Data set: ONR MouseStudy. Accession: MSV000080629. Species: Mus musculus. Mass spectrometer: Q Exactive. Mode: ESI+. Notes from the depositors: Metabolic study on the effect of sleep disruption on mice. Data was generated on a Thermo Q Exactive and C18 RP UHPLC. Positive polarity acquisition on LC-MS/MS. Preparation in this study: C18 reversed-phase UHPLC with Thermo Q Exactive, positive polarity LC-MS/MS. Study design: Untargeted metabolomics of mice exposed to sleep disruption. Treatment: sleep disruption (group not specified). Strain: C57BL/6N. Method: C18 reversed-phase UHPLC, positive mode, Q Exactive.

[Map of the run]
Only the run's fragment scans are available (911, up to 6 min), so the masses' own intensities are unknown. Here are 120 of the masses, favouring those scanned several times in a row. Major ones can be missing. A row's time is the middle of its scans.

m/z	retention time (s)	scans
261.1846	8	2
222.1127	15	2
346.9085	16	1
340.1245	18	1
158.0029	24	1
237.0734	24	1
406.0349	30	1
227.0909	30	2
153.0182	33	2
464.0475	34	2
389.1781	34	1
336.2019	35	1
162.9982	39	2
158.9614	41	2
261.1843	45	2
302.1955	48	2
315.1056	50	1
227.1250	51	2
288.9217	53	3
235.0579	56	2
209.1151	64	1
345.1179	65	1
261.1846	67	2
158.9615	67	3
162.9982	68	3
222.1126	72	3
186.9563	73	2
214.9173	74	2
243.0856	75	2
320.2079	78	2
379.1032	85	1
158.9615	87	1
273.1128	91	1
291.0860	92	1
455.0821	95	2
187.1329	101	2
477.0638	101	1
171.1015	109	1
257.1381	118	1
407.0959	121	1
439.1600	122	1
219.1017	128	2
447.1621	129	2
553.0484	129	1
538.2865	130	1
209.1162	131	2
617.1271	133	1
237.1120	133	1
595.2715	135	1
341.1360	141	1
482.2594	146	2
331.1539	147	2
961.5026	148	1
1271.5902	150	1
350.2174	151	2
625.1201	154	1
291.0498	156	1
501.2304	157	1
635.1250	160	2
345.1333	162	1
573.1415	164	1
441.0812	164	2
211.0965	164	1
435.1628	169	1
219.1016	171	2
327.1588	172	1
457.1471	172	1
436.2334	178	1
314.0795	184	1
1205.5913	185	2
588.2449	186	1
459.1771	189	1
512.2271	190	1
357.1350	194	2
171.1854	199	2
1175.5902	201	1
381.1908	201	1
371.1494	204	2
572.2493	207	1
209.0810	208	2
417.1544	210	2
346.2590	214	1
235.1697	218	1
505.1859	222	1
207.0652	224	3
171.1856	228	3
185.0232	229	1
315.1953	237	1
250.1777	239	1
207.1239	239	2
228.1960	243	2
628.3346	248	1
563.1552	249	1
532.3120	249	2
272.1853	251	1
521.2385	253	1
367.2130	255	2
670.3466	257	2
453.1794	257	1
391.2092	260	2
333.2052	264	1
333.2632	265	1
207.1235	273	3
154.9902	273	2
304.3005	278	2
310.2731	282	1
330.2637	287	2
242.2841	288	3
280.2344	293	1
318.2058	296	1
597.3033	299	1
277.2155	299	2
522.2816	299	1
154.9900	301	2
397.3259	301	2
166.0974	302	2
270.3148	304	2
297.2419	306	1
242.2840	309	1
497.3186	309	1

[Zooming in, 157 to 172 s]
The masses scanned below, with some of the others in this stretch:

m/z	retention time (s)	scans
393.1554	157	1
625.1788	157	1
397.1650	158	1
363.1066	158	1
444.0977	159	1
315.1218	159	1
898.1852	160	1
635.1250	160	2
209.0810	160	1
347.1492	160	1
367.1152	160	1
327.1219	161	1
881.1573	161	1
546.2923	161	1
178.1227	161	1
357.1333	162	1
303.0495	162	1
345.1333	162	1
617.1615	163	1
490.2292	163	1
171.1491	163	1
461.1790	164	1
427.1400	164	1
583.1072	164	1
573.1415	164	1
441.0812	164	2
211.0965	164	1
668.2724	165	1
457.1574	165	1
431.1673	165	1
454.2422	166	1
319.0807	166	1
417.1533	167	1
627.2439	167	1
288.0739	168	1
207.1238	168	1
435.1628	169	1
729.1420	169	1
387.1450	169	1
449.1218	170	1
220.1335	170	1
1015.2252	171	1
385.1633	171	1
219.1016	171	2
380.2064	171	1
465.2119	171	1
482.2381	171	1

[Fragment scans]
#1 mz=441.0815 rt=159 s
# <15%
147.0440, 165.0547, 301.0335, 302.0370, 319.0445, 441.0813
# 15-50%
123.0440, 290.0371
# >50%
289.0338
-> Composition C22H17O10+; not identified further. Confidence 1.00. Likely class: Flavonoids.
Peak assignments: 441.0813 = C22H17O10+ precursor; 301.0335 = C15H9O7+; 289.0338 = C14H9O7+; 147.0440 = C9H7O2+; 123.0440 = C7H7O2+

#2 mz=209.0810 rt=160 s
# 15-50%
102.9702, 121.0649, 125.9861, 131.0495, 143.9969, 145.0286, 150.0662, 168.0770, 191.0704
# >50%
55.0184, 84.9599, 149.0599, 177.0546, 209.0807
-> Composition C11H13O4+; not identified further. Confidence 1.00.
Peak assignments: 209.0807 = C11H13O4+ precursor; 191.0704 = C11H11O3+; 177.0546 = C10H9O3+; 149.0599 = C9H9O2+; 145.0286 = C9H5O2+; 131.0495 = C9H7O+; 121.0649 = C8H9O+; 55.0184 = C3H3O+

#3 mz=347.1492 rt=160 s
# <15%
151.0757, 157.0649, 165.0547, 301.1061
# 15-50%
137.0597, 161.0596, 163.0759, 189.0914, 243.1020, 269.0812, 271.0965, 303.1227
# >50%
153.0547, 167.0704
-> Composition C19H23O6+; not identified further. Confidence 1.00.
Peak assignments: 303.1227 = C17H19O5+; 301.1061 = C17H17O5+; 271.0965 = C16H15O4+; 269.0812 = C16H13O4+; 243.1020 = C15H15O3+; 189.0914 = C12H13O2+; 167.0704 = C9H11O3+; 165.0547 = C9H9O3+; 163.0759 = C10H11O2+; 161.0596 = C10H9O2+; 157.0649 = C11H9O+; 153.0547 = C8H9O3+; 151.0757 = C9H11O2+; 137.0597 = C8H9O2+

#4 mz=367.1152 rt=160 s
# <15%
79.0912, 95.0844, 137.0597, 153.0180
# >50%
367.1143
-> Ion formula probably C19H20NaO6+. Confidence 0.62.
Peak assignments: 367.1143 = C19H20NaO6+ precursor; 153.0180 = C7H5O4+; 137.0597 = C8H9O2+
Possible structures for C19H20O6 [M+Na]+ (probability): COc1cc(OC)c2c(c1)OCC(Cc1ccc(O)c(OC)c1)C2=O (in silico): 7%; COc1cc(CC2COc3c(C)c(O)c(C)c(O)c3C2=O)ccc1O: 5%; COc1cc(OC)c2c(c1)OCC(Cc1ccc(OC)c(O)c1)C2=O: 4%; COc1ccc(CC2COc3c(C)c(O)c(C)c(O)c3C2=O)cc1O: 3%; COc1ccc(CC2COc3cc(OC)c(C)c(O)c3C2=O)c(O)c1: 3%; other: 78%

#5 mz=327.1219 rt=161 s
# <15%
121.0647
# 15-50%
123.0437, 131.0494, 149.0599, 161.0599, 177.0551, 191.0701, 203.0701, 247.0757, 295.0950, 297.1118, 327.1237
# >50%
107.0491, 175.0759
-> Composition C19H19O5+; not identified further. Confidence 0.98.
Peak assignments: 327.1237 = C19H19O5+ precursor; 297.1118 = C18H17O4+; 295.0950 = C18H15O4+; 247.0757 = C17H11O2+; 203.0701 = C12H11O3+; 191.0701 = C11H11O3+; 177.0551 = C10H9O3+; 175.0759 = C11H11O2+; 161.0599 = C10H9O2+; 149.0599 = C9H9O2+; 131.0494 = C9H7O+; 123.0437 = C7H7O2+; 121.0647 = C8H9O+; 107.0491 = C7H7O+

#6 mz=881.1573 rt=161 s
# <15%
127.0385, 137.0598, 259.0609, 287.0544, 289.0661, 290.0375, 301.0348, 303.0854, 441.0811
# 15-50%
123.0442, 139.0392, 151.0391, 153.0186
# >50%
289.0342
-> Ion C44H33O20+, likely [2M+H]+ of C22H16O10; structure open. This ion alone may not settle the call. Confidence 0.72.
Peak assignments: 441.0811 = C22H17O10+; 303.0854 = C16H15O6+; 301.0348 = C15H9O7+; 289.0342 = C14H9O7+; 287.0544 = C15H11O6+; 259.0609 = C14H11O5+; 153.0186 = C7H5O4+; 151.0391 = C8H7O3+; 139.0392 = C7H7O3+; 137.0598 = C8H9O2+; 127.0385 = C6H7O3+; 123.0442 = C7H7O2+

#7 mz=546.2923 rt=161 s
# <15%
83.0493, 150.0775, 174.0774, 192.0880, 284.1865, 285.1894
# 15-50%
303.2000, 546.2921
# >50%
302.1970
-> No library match. No formula scored well.

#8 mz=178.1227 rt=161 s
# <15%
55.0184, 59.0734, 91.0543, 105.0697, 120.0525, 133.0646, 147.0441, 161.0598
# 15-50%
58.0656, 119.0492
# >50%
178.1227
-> Composition C11H16NO+; not identified further. Confidence 1.00. Likely class: Benzene and substituted derivatives.
Peak assignments: 178.1227 = C11H16NO+ precursor; 119.0492 = C8H7O+; 91.0543 = C7H7+; 58.0656 = C3H8N+
Possible structures for C11H16NO [M]+ (probability): (3-formylphenyl)methyl-trimethylazanium, C[N+](C)(C)Cc1cccc(C=O)c1: 34%; (2-formylphenyl)methyl-trimethylazanium, C[N+](C)(C)Cc1ccccc1C=O: 27%; trimethyl(phenacyl)azanium, C[N+](C)(C)CC(=O)c1ccccc1: 16%; (4-formylphenyl)methyl-trimethylazanium, C[N+](C)(C)Cc1ccc(C=O)cc1: 4%; other: 19%

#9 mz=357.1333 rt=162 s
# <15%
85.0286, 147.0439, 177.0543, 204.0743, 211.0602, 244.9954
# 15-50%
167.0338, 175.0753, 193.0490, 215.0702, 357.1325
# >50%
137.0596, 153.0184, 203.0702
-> Ion C20H21O6+, likely [M+H]+ of C20H20O6; structure open. Confidence 0.73.
Peak assignments: 357.1325 = C20H21O6+ precursor; 215.0702 = C13H11O3+; 211.0602 = C10H11O5+; 203.0702 = C12H11O3+; 193.0490 = C10H9O4+; 177.0543 = C10H9O3+; 175.0753 = C11H11O2+; 167.0338 = C8H7O4+; 153.0184 = C7H5O4+; 147.0439 = C9H7O2+; 137.0596 = C8H9O2+; 85.0286 = C4H5O2+

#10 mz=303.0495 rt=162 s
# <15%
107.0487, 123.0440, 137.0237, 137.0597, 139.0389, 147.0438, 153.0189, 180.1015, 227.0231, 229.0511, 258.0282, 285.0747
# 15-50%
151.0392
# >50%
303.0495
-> Ion formula probably C15H11O7+. Confidence 0.84.
Peak assignments: 303.0495 = C15H11O7+ precursor; 153.0189 = C7H5O4+; 151.0392 = C8H7O3+; 147.0438 = C9H7O2+; 139.0389 = C7H7O3+; 137.0237 = C7H5O3+; 123.0440 = C7H7O2+; 107.0487 = C7H7O+

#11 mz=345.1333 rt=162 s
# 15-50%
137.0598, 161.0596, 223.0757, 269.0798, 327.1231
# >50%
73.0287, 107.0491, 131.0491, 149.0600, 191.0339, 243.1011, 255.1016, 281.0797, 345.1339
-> Ion C19H21O6+, likely [M+H]+ of C19H20O6; structure open. Confidence 0.73.
Peak assignments: 345.1339 = C19H21O6+ precursor; 327.1231 = C19H19O5+; 281.0797 = C17H13O4+; 269.0798 = C16H13O4+; 255.1016 = C16H15O3+; 243.1011 = C15H15O3+; 223.0757 = C15H11O2+; 191.0339 = C10H7O4+; 161.0596 = C10H9O2+; 149.0600 = C9H9O2+; 137.0598 = C8H9O2+; 131.0491 = C9H7O+; 107.0491 = C7H7O+; 73.0287 = C3H5O2+
Possible structures for C19H20O6 [M+H]+ (probability): Chushizisin f, COc1cc(C(=O)CCO)cc2c1OC(c1ccc(O)cc1)C2CO: 21%; other: 79%

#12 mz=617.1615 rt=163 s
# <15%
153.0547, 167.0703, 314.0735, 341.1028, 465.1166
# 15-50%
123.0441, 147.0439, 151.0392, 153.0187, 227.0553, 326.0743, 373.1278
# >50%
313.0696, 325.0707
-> Ion C33H29O12+, likely [M+H]+ of C33H28O12; structure open. Confidence 0.85.
Peak assignments: 465.1166 = C25H21O9+; 373.1278 = C20H21O7+; 341.1028 = C19H17O6+; 325.0707 = C18H13O6+; 313.0696 = C17H13O6+; 227.0553 = C10H11O6+; 167.0703 = C9H11O3+; 153.0547 = C8H9O3+; 153.0187 = C7H5O4+; 151.0392 = C8H7O3+; 147.0439 = C9H7O2+; 123.0441 = C7H7O2+

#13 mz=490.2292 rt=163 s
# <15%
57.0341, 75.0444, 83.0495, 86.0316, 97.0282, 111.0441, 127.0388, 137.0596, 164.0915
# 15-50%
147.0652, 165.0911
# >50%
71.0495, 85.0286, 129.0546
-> Tentatively Eugenol rutinoside, C=CCc1ccc(OC2OC(COC3OC(C)C(O)C(O)C3O)C(O)C(O)C2O)c(OC)c1 or a related isomer (C22H32O11, [M+NH4]+). Confidence 0.52.
Peak assignments: 165.0911 = C10H13O2+; 147.0652 = C6H11O4+; 137.0596 = C8H9O2+; 129.0546 = C6H9O3+; 85.0286 = C4H5O2+; 83.0495 = C5H7O+; 75.0444 = C3H7O2+; 71.0495 = C4H7O+; 57.0341 = C3H5O+
Possible structures for C22H32O11 [M+NH4]+ (probability): Eugenol rutinoside, C=CCc1ccc(OC2OC(COC3OC(C)C(O)C(O)C3O)C(O)C(O)C2O)c(OC)c1: 35%; other: 65%

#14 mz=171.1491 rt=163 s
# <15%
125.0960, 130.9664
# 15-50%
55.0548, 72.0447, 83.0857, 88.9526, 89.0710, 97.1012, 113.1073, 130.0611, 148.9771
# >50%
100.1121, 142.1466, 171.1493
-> Ion C9H19N2O+, likely [M+H]+ of C9H18N2O; structure open. Confidence 0.87.
Peak assignments: 171.1493 = C9H19N2O+ precursor; 125.0960 = C8H13O+; 113.1073 = C6H13N2+; 100.1121 = C6H14N+; 97.1012 = C7H13+; 89.0710 = C3H9N2O+; 83.0857 = C6H11+; 72.0447 = C3H6NO+; 55.0548 = C4H7+
Possible structures for C9H18N2O [M+H]+ (probability): 3-Cyclohexyl-1,1-dimethylurea, CN(C)C(=O)NC1CCCCC1: 31%; 1-Cyclohexyl-3-ethylurea, CCNC(=O)NC1CCCCC1: 4%; other: 65%

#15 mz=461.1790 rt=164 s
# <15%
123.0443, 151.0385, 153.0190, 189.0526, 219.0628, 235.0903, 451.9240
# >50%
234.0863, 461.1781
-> [M+Na]+ of C22H30O9; best candidate, uncertain: COc1cc(C(O)C(CO)Oc2c(OC)cc(CCCO)cc2OC)cc(OC)c1O. Confidence 0.51.
Peak assignments: 461.1781 = C22H30NaO9+ precursor; 234.0863 = C11H15NaO4+•; 219.0628 = C10H12NaO4+
Possible structures for C22H30O9 [M+Na]+ (probability): COc1cc(C(O)C(CO)Oc2c(OC)cc(CCCO)cc2OC)cc(OC)c1O: 51%; other: 49%

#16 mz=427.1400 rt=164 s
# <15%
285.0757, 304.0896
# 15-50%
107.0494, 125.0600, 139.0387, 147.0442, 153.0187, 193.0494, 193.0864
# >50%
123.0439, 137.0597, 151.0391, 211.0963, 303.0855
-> Ion C23H23O8+, likely [M+H]+ of C23H22O8; structure open. Confidence 0.92.
Peak assignments: 303.0855 = C16H15O6+; 285.0757 = C16H13O5+; 211.0963 = C11H15O4+; 193.0864 = C11H13O3+; 193.0494 = C10H9O4+; 153.0187 = C7H5O4+; 151.0391 = C8H7O3+; 147.0442 = C9H7O2+; 139.0387 = C7H7O3+; 137.0597 = C8H9O2+; 125.0600 = C7H9O2+; 123.0439 = C7H7O2+; 107.0494 = C7H7O+

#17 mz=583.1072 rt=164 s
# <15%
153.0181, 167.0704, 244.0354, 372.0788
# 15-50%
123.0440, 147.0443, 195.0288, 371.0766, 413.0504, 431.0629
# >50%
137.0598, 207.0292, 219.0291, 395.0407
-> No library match. Formula candidates: C28H23O14+, score 0.76. Assuming C28H23O14+: assigned ions: 431.0629 C20H15O11+, 413.0504 C20H13O10+, 395.0407 C20H11O9+, 371.0766 C19H15O8+, 219.0291 C11H7O5+, 207.0292 C10H7O5+, 195.0288 C9H7O5+, 167.0704 C9H11O3+, 153.0181 C7H5O4+, 147.0443 C9H7O2+, 137.0598 C8H9O2+, 123.0440 C7H7O2+.

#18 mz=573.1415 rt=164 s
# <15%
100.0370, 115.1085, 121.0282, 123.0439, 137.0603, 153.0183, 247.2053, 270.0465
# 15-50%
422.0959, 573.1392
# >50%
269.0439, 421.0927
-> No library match. Formula candidates: C28H29O11S+, score 0.56. The first would be C28H28O11S as [M+H]+. Assuming C28H29O11S+: assigned product ions: 421.0927 C23H17O8+, 269.0439 C15H9O5+, 153.0183 C7H5O4+, 137.0603 C8H9O2+, 123.0439 C7H7O2+, 121.0282 C7H5O2+.

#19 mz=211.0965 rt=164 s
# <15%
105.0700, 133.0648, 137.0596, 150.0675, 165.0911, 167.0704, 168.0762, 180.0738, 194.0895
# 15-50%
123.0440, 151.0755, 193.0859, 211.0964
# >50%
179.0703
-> Level 3: related to the [M+H]+ ion of 2-(2-acetyl-3-hydroxy-5-methoxyphenyl)acetic acid, COc1cc(O)c(C(C)=O)c(CC(=O)O)c1, with +H2 -O (-13.9793 Da). That gives C11H14O4 ([M+H]+). Treat the relationship as a lead only.
Peak assignments: 211.0964 = C11H15O4+ precursor; 193.0859 = C11H13O3+; 179.0703 = C10H11O3+; 165.0911 = C10H13O2+; 151.0755 = C9H11O2+; 137.0596 = C8H9O2+; 133.0648 = C9H9O+; 123.0440 = C7H7O2+; 105.0700 = C8H9+

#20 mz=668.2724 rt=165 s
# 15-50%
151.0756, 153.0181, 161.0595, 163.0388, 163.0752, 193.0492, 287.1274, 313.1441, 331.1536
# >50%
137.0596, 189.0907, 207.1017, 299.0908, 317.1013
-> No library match. Formula candidates: C28H46NO17+, score 0.14.

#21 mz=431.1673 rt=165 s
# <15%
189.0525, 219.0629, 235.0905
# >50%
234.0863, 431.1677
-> [M+Na]+ of C21H28O8; best candidate, uncertain: COc1cc(C(O)C(CO)Oc2c(OC)cc(CCCO)cc2OC)ccc1O. Confidence 0.67.
Peak assignments: 431.1677 = C21H28NaO8+ precursor; 234.0863 = C11H15NaO4+•; 219.0629 = C10H12NaO4+
Possible structures for C21H28O8 [M+Na]+ (probability): COc1cc(C(O)C(CO)Oc2c(OC)cc(CCCO)cc2OC)ccc1O: 67%; COc1cc(C(O)CCO)cc(Oc2c(OC)cc(CCCO)cc2OC)c1O: 3%; other: 30%

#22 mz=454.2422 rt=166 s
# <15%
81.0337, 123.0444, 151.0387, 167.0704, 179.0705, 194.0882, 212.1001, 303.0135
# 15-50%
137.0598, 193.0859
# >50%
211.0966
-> Ion C23H36NO8+, likely [M+NH4]+ of C23H32O8; structure open. Confidence 0.97.
Peak assignments: 211.0966 = C11H15O4+; 193.0859 = C11H13O3+; 151.0387 = C8H7O3+; 137.0598 = C8H9O2+; 123.0444 = C7H7O2+; 81.0337 = C5H5O+

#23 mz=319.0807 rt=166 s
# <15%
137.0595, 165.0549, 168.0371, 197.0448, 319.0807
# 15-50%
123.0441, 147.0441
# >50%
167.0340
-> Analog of 3`,4,4`,5,7-Pentahydroxyflavan (Oc1cc(O)c2c(c1)OC(c1ccc(O)c(O)c1)CC2O); mass difference +27.9949, +CO. So [M+H]+ of C16H14O7. The formula is firmer than the structure.
Peak assignments: 319.0807 = C16H15O7+ precursor; 167.0340 = C8H7O4+; 165.0549 = C9H9O3+; 147.0441 = C9H7O2+; 137.0595 = C8H9O2+; 123.0441 = C7H7O2+

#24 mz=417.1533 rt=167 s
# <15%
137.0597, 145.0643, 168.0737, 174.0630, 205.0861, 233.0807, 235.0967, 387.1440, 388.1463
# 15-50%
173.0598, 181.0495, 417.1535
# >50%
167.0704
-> Composition C22H25O8+; not identified further. Confidence 0.99. Likely class: Furanoid lignans.
Peak assignments: 417.1535 = C22H25O8+ precursor; 387.1440 = C21H23O7+; 235.0967 = C13H15O4+; 233.0807 = C13H13O4+; 205.0861 = C12H13O3+; 181.0495 = C9H9O4+; 173.0598 = C11H9O2+; 167.0704 = C9H11O3+; 137.0597 = C8H9O2+
Possible structures for C22H26O9 [M+H-H2O]+ (probability): Ciwujiatone, COc1cc(C(=O)C2COC(c3cc(OC)c(O)c(OC)c3)C2CO)cc(OC)c1O: 27%; other: 73%

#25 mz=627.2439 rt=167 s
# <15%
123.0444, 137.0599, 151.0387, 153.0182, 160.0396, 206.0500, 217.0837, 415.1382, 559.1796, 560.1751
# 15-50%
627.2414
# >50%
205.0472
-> Ion C31H40NaO12+, likely [M+Na]+ of C31H40O12; structure open. Confidence 0.95. Likely class: Dibenzylbutane lignans.
Peak assignments: 627.2414 = C31H40NaO12+ precursor; 559.1796 = C26H32NaO12+; 217.0837 = C11H14NaO3+; 205.0472 = C9H10NaO4+; 137.0599 = C8H9O2+; 123.0444 = C7H7O2+
Possible structures for C31H40O12 [M+Na]+ (probability): COc1cc(C(O)C(CO)Oc2c(OC)cc(C(O)C(CO)Oc3ccc(CCCO)cc3OC)cc2OC)ccc1O (in silico): 16%; COc1cc(C(O)C(CO)Oc2ccc(C(O)C(CO)Oc3c(OC)cc(CCCO)cc3OC)cc2OC)ccc1O: 15%; other: 69%

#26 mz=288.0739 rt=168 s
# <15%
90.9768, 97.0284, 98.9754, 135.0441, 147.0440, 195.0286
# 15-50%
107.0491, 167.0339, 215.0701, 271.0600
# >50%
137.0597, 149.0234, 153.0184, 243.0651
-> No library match. Formula candidates: C11H15ClN3O4+, score 0.13.

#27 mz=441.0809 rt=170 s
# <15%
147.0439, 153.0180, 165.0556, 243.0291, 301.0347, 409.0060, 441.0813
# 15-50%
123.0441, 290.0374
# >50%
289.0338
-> Comes out with scan 6, and together they fit one molecule, C22H16O10, as [2M+H]+ there and [M+H]+ here. That would make the ion C22H17O10+.
Peak assignments: 441.0813 = C22H17O10+ precursor; 301.0347 = C15H9O7+; 289.0338 = C14H9O7+; 153.0180 = C7H5O4+; 147.0439 = C9H7O2+; 123.0441 = C7H7O2+
Possible structures for C22H16O10 [M+H]+ (probability): O=c1oc2cc(O)c3c(c2c2c(O)c(O)c(O)cc12)OC(c1ccc(O)c(O)c1)C(O)C3 (in silico): 9%; O=c1oc2c(O)c(O)c3c(c2c2cc(O)c(O)cc12)OC(c1ccc(O)c(O)c1)C(O)C3 (in silico): 3%; other: 88%

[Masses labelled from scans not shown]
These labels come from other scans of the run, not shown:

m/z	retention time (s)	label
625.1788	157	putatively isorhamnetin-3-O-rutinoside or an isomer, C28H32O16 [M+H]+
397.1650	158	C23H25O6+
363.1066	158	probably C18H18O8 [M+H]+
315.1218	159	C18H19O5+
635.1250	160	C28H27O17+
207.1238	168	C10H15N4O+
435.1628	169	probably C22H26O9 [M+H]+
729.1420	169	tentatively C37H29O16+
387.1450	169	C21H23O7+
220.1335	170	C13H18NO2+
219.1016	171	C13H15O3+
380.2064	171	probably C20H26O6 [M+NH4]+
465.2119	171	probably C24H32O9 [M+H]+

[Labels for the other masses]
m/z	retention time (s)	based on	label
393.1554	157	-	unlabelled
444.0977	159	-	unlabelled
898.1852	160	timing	probably [2M+NH4]+ of the molecule that gives 441.0812 (C22H16O10)
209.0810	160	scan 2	C11H13O4+
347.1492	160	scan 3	C19H23O6+
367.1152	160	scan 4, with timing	probably [M+Na]+ of the molecule that gives 345.1333 (C19H20O6)
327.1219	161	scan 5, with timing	probably [M+H-H2O]+ of the molecule that gives 345.1333 (C19H20O6)
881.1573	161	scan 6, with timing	probably [2M+H]+ of the molecule that gives 441.0812 (C22H16O10)
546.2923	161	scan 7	unlabelled
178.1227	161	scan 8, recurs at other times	C11H16NO+ (perhaps background, or a peak's tail)
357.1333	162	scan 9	probably C20H20O6 [M+H]+
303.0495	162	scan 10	tentatively C15H11O7+
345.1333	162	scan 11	probably C19H20O6 [M+H]+
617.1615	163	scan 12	probably C33H28O12 [M+H]+
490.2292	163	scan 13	tentatively Eugenol rutinoside or an isomer, C22H32O11 [M+NH4]+
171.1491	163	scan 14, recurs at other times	probably C9H18N2O [M+H]+ (perhaps background, or a peak's tail)
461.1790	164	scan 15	tentatively COc1cc(C(O)C(CO)Oc2c(OC)cc(CCCO)cc2OC)cc(OC)c1O, C22H30O9 [M+Na]+
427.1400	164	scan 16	probably C23H22O8 [M+H]+
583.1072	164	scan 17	unlabelled
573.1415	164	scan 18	unlabelled
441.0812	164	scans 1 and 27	probably C22H16O10 [M+H]+
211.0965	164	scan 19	probably C11H14O4 [M+H]+
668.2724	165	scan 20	unlabelled
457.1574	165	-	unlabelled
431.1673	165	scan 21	tentatively COc1cc(C(O)C(CO)Oc2c(OC)cc(CCCO)cc2OC)ccc1O, C21H28O8 [M+Na]+
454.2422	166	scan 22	probably C23H32O8 [M+NH4]+
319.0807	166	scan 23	probably C16H14O7 [M+H]+
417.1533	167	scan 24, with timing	probably [M+H-H2O]+ of the molecule that gives 435.1628 (C22H26O9)
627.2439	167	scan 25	probably C31H40O12 [M+Na]+
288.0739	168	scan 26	unlabelled
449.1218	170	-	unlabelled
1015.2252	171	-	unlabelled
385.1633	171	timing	probably [M+Na]+ of the molecule that gives 380.2064 (C20H26O6)
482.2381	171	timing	probably [M+NH4]+ of the molecule that gives 465.2119 (C24H32O9)

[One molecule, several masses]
- At 162 s, 3 masses probably come from one molecule, C19H20O6: 345.1333 [M+H]+, 367.1152 [M+Na]+ and 327.1219 [M+H-H2O]+.
- At 164 s, 3 masses probably come from one molecule, C22H16O10: 441.0812 [M+H]+, 881.1573 [2M+H]+ and 898.1852 [2M+NH4]+.
- At 169 s, 2 masses probably come from one molecule, C22H26O9: 435.1628 [M+H]+ and 417.1533 [M+H-H2O]+.
- At 171 s, 2 masses probably come from one molecule, C20H26O6: 380.2064 [M+NH4]+ and 385.1633 [M+Na]+.
- At 171 s, 2 masses probably come from one molecule, C24H32O9: 465.2119 [M+H]+ and 482.2381 [M+NH4]+.